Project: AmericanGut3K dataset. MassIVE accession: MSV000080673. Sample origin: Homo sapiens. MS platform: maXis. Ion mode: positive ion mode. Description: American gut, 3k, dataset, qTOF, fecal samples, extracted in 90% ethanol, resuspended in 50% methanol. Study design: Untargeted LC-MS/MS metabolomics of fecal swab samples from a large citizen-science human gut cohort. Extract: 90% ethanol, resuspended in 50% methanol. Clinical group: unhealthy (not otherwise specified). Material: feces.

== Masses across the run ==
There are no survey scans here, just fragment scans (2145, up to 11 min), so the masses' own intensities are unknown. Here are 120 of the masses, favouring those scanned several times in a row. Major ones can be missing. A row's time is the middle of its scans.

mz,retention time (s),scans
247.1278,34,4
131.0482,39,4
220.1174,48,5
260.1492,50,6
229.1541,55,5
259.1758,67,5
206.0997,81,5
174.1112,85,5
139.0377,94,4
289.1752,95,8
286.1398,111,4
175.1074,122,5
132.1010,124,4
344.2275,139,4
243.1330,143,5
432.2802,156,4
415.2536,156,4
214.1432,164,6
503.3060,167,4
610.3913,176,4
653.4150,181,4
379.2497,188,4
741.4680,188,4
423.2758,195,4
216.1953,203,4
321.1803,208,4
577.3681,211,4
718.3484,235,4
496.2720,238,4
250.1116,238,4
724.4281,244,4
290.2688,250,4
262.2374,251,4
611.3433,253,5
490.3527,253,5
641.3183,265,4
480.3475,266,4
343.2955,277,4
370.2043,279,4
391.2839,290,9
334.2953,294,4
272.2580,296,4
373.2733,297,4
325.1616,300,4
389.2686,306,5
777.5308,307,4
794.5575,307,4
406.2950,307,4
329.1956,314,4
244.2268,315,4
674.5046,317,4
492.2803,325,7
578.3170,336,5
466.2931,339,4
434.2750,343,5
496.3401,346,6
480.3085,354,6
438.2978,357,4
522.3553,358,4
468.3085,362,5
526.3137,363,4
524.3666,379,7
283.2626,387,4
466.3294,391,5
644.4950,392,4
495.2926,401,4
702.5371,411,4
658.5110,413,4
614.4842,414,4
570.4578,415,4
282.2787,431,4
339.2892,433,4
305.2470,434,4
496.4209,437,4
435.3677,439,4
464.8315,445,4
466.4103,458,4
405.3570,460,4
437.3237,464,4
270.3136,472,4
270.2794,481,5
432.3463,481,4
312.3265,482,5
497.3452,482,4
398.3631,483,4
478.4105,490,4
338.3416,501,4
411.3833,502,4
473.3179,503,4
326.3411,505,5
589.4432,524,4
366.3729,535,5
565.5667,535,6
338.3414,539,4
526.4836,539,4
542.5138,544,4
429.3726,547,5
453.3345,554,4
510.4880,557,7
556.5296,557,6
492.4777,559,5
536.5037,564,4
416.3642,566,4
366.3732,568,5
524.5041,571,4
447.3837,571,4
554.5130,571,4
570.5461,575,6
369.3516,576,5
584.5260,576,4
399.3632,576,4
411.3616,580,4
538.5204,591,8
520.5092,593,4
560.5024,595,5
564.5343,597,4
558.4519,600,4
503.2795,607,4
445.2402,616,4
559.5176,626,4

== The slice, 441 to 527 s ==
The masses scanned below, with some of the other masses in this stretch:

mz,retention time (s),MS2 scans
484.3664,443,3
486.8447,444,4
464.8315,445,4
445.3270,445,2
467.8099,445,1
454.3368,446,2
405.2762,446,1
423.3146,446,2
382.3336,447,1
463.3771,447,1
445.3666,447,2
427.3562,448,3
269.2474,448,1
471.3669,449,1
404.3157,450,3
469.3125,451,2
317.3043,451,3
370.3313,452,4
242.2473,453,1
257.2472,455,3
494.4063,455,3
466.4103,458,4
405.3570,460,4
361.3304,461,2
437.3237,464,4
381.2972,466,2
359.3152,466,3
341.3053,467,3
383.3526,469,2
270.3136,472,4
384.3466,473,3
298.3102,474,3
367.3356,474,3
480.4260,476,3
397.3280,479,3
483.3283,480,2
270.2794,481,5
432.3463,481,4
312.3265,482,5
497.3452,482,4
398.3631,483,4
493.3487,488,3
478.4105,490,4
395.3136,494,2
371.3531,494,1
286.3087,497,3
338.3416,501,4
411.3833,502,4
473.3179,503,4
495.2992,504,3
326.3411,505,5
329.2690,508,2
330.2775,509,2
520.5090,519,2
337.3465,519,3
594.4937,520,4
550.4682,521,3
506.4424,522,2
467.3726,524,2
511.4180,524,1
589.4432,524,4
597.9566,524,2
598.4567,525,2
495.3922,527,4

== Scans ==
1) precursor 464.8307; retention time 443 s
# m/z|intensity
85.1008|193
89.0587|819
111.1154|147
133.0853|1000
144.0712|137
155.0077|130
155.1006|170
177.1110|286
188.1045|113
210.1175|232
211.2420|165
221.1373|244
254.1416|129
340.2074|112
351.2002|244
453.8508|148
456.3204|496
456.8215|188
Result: By mass alone: 111.1154 C8H15+, 89.0587 C4H9O2+, 85.1008 C6H13+.

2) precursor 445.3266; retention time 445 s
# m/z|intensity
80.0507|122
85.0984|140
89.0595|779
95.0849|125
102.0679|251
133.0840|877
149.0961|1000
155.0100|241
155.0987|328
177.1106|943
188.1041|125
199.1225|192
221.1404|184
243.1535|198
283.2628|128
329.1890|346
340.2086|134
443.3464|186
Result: By mass alone: 149.0961 C10H13O+, 95.0849 C7H11+, 89.0595 C4H9O2+.

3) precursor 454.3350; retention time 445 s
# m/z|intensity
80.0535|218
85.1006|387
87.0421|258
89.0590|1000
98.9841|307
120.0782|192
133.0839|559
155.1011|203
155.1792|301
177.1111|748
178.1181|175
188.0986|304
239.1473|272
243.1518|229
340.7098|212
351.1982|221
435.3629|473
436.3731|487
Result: By mass alone: 155.1792 C11H23+, 89.0590 C4H9O2+, 85.1006 C6H13+.

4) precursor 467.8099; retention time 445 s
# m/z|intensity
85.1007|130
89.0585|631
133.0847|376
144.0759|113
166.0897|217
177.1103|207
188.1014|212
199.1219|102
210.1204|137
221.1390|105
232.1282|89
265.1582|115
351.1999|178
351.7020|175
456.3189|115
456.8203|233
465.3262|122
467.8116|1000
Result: By mass alone: 89.0585 C4H9O2+, 85.1007 C6H13+.

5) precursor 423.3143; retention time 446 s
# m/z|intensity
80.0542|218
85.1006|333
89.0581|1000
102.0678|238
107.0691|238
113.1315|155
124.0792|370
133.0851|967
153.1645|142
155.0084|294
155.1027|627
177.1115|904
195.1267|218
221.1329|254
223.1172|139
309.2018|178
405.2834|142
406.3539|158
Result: By mass alone: 113.1315 C8H17+, 107.0691 C4H11O3+, 89.0581 C4H9O2+, 85.1006 C6H13+.

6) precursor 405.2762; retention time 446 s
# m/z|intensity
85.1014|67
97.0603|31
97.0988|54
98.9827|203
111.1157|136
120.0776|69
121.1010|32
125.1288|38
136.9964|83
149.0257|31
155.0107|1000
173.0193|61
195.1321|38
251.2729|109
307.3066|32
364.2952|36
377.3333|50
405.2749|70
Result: Tentative composition C21H42O5P+.

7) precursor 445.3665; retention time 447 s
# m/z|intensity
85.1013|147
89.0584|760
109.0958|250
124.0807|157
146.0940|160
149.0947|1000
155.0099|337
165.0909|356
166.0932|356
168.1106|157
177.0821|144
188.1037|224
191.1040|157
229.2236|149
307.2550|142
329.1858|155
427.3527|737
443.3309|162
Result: Tentative composition C29H49O3+.
Fragment ions:
- 427.3527: C29H47O2+ (H2O lost)
- 165.0909: C10H13O2+
- 149.0947: C10H13O+
- 85.1013: C6H13+

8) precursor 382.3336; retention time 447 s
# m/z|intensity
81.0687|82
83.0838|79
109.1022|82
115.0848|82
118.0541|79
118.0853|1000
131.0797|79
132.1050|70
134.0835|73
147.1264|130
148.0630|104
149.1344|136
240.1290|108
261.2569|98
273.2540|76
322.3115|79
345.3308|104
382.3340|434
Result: C23H44NO3+; most likely C23H43NO3 as [M+H]+. No structure assigned. Likely class: Carboxylic acids and derivatives.
Fragment ions:
- 261.2569: C19H33+
- 118.0853: C5H12NO2+
- 81.0687: C6H9+

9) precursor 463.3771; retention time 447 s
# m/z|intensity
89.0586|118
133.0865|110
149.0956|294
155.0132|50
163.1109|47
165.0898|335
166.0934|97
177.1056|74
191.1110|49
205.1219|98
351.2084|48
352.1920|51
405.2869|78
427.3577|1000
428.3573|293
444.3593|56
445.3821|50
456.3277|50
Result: The ion is C29H51O4+.

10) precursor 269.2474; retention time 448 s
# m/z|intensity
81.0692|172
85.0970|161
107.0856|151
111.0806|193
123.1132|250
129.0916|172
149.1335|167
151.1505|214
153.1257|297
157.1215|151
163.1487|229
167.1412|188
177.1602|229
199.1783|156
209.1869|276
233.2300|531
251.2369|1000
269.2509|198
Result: C17H33O2+; most likely C17H32O2 as [M+H]+. No structure assigned.

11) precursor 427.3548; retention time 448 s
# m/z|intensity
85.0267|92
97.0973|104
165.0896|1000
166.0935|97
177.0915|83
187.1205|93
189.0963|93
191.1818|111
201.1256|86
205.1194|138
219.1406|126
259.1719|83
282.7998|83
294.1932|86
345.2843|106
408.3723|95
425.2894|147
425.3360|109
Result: No annotation.

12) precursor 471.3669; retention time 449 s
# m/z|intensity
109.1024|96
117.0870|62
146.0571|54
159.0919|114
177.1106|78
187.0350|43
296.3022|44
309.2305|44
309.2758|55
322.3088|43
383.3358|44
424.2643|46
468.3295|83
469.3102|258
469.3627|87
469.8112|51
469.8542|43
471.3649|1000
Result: Tentative composition C27H51O6+. A better scan would help confirm this.

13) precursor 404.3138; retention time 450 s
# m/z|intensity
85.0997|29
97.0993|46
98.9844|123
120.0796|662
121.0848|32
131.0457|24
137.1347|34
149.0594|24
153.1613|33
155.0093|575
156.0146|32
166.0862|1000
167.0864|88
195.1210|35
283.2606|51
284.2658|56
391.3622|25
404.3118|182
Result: Comes out with scan 8, and together they fit one molecule, C23H43NO3, as [M+H]+ there and [M+Na]+ here. Without that clue: [M+H]+ of C25H41NO3; a weak lead is Phe-C16:0, CCCCCCCCCCCCCCCC(=O)NC(Cc1ccccc1)C(=O)O or something close to it. A better scan would help confirm this.
Structure candidates for C25H41NO3 [M+H]+, most likely first:
- Phe-C16:0, CCCCCCCCCCCCCCCC(=O)NC(Cc1ccccc1)C(=O)O: 0.39
- not listed: 0.61
Fragment ions:
- 404.3118: C25H42NO3+ (precursor)
- 283.2606: C18H35O2+
- 166.0862: C9H12NO2+
- 120.0796: C8H10N+

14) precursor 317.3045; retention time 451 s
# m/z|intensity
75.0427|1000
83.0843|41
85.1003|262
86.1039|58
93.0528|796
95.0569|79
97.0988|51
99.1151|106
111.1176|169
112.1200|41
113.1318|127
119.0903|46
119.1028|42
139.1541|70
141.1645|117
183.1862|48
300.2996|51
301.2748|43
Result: By mass alone: 113.1318 C8H17+, 99.1151 C7H15+, 85.1003 C6H13+, 75.0427 C3H7O2+.

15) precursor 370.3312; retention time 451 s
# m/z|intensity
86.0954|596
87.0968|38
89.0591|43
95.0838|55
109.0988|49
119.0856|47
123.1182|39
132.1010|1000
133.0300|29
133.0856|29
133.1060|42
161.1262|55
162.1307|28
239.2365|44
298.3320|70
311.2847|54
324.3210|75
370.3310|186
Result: The ion is C22H44NO3+. A better scan would help confirm this.
Fragment ions:
- 370.3310: C22H44NO3+ (precursor)
- 239.2365: C16H31O+
- 132.1010: C6H14NO2+
- 119.0856: C9H11+
- 95.0838: C7H11+
- 86.0954: C5H12N+

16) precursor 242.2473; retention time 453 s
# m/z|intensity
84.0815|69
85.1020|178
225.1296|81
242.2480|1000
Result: The ion is C15H32NO+. A better scan would help confirm this.

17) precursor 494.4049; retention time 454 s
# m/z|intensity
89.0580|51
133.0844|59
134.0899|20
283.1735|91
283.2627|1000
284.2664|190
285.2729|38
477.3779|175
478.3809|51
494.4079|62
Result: The ion is C26H56NO7+. Some main peaks are unassigned, so the spectrum may be mixed.

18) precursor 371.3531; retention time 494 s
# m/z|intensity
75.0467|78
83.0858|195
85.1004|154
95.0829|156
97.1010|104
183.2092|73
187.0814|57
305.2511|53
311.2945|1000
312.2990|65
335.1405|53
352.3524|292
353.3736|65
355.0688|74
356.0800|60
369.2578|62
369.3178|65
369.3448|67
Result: Tentative composition C23H47O3+.
Fragment ions:
- 311.2945: C20H39O2+ (C3H8O lost)
- 183.2092: C13H27+
- 97.1010: C7H13+
- 85.1004: C6H13+
- 83.0858: C6H11+

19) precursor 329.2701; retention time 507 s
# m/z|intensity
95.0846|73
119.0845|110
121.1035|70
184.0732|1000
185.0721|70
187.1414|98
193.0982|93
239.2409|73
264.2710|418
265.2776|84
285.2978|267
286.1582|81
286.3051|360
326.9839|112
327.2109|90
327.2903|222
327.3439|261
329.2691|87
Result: By mass alone: 119.0845 C9H11+, 95.0846 C7H11+.

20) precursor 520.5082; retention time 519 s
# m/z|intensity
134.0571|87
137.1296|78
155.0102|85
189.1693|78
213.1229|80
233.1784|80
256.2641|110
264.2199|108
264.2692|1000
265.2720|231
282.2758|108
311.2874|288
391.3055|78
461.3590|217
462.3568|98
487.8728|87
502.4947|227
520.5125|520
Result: [M+H-H2O]+ of Cer 18:1;O2/16:0, C34H67NO3 (rule-based lipid annotation).
Fragment ions:
- 502.4947: C34H64NO+ (H2O lost)
- 282.2758: C18H36NO+

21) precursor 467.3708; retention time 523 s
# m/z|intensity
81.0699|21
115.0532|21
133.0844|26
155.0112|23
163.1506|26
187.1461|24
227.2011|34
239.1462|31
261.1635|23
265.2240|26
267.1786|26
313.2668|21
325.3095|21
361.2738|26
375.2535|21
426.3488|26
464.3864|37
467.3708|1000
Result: Tentative composition C26H52NaO5+. Another ion of the same compound would help confirm this.

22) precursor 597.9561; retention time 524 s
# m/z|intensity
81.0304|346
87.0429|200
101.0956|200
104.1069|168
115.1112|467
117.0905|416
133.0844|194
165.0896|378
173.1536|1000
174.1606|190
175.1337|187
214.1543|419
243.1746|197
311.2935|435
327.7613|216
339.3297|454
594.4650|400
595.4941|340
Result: By mass alone: 173.1536 C10H21O2+, 104.1069 C5H14NO+, 87.0429 C4H7O2+.

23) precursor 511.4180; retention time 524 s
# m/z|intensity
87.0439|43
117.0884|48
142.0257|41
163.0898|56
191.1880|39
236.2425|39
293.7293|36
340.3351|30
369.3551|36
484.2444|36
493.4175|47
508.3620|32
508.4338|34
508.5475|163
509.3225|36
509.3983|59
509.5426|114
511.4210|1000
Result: By mass alone: 87.0439 C4H7O2+.

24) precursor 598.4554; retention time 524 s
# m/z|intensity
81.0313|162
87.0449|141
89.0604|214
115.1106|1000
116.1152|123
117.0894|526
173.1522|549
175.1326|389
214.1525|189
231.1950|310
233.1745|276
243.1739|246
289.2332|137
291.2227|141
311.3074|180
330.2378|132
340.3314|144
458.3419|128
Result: Tentative composition C30H64NO10+. A better scan would help confirm this.
Fragment ions:
- 243.1739: C17H23O+
- 233.1745: C12H25O4+
- 231.1950: C13H27O3+
- 175.1326: C9H19O3+
- 173.1522: C10H21O2+
- 117.0894: C6H13O2+
- 115.1106: C7H15O+

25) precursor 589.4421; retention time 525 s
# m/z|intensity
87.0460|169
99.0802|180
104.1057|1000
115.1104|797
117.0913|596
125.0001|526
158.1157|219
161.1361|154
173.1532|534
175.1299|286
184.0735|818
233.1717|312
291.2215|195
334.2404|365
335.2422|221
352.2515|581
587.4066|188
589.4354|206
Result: By mass alone: 173.1532 C10H21O2+, 117.0913 C6H13O2+, 104.1057 C5H14NO+.

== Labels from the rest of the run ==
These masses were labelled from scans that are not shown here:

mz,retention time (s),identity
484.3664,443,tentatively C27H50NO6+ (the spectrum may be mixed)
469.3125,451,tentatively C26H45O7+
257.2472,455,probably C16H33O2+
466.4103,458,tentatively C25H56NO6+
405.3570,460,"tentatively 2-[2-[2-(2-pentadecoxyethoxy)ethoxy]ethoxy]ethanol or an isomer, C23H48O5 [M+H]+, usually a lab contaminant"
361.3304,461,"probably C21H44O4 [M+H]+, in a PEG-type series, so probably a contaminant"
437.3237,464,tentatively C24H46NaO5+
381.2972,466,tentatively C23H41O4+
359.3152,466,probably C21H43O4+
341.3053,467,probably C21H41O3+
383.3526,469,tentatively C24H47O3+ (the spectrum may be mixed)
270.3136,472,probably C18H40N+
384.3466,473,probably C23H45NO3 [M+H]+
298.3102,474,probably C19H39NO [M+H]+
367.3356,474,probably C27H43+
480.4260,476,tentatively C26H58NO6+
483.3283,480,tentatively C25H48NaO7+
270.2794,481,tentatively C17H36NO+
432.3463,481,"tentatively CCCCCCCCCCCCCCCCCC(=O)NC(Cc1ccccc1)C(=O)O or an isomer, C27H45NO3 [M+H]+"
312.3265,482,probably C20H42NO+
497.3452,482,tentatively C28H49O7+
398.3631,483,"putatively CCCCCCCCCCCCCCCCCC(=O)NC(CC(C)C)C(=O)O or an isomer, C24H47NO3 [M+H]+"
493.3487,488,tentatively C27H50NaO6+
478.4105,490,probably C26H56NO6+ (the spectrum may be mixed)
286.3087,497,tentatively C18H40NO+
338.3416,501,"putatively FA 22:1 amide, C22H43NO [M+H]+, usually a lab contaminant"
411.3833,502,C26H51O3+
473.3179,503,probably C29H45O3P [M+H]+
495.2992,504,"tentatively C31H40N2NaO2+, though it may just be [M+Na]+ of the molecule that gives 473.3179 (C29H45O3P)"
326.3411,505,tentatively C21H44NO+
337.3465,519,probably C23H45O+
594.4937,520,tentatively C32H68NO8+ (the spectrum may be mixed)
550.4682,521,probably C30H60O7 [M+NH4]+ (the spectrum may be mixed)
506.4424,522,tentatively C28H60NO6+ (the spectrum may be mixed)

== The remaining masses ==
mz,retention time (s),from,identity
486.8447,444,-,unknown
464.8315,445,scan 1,unknown
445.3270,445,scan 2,unknown
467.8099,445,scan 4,unknown
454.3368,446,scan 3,unknown
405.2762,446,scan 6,tentatively C21H42O5P+
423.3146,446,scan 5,unknown
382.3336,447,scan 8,probably C23H43NO3 [M+H]+
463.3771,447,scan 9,probably C29H51O4+
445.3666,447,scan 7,tentatively C29H49O3+
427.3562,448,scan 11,unknown
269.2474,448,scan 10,probably C17H32O2 [M+H]+
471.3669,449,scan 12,tentatively C27H51O6+
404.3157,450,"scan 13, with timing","tentatively Phe-C16:0 or an isomer, C25H41NO3 [M+H]+, though it may just be [M+Na]+ of the molecule that gives 382.3336 (C23H43NO3)"
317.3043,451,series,"likely a PEG-type polymer or detergent, in a series 44.026 Da apart in neutral mass"
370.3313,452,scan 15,probably C22H44NO3+
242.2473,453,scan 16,probably C15H32NO+
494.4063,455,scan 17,probably C26H56NO7+ (the spectrum may be mixed)
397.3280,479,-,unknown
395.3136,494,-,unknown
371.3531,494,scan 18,tentatively C23H47O3+
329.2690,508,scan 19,unknown
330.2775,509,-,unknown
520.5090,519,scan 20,"Cer 18:1;O2/16:0, C34H67NO3 [M+H-H2O]+"
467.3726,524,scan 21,tentatively C26H52NaO5+
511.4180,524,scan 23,unknown
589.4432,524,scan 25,unknown
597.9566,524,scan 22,unknown
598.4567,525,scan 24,tentatively C30H64NO10+
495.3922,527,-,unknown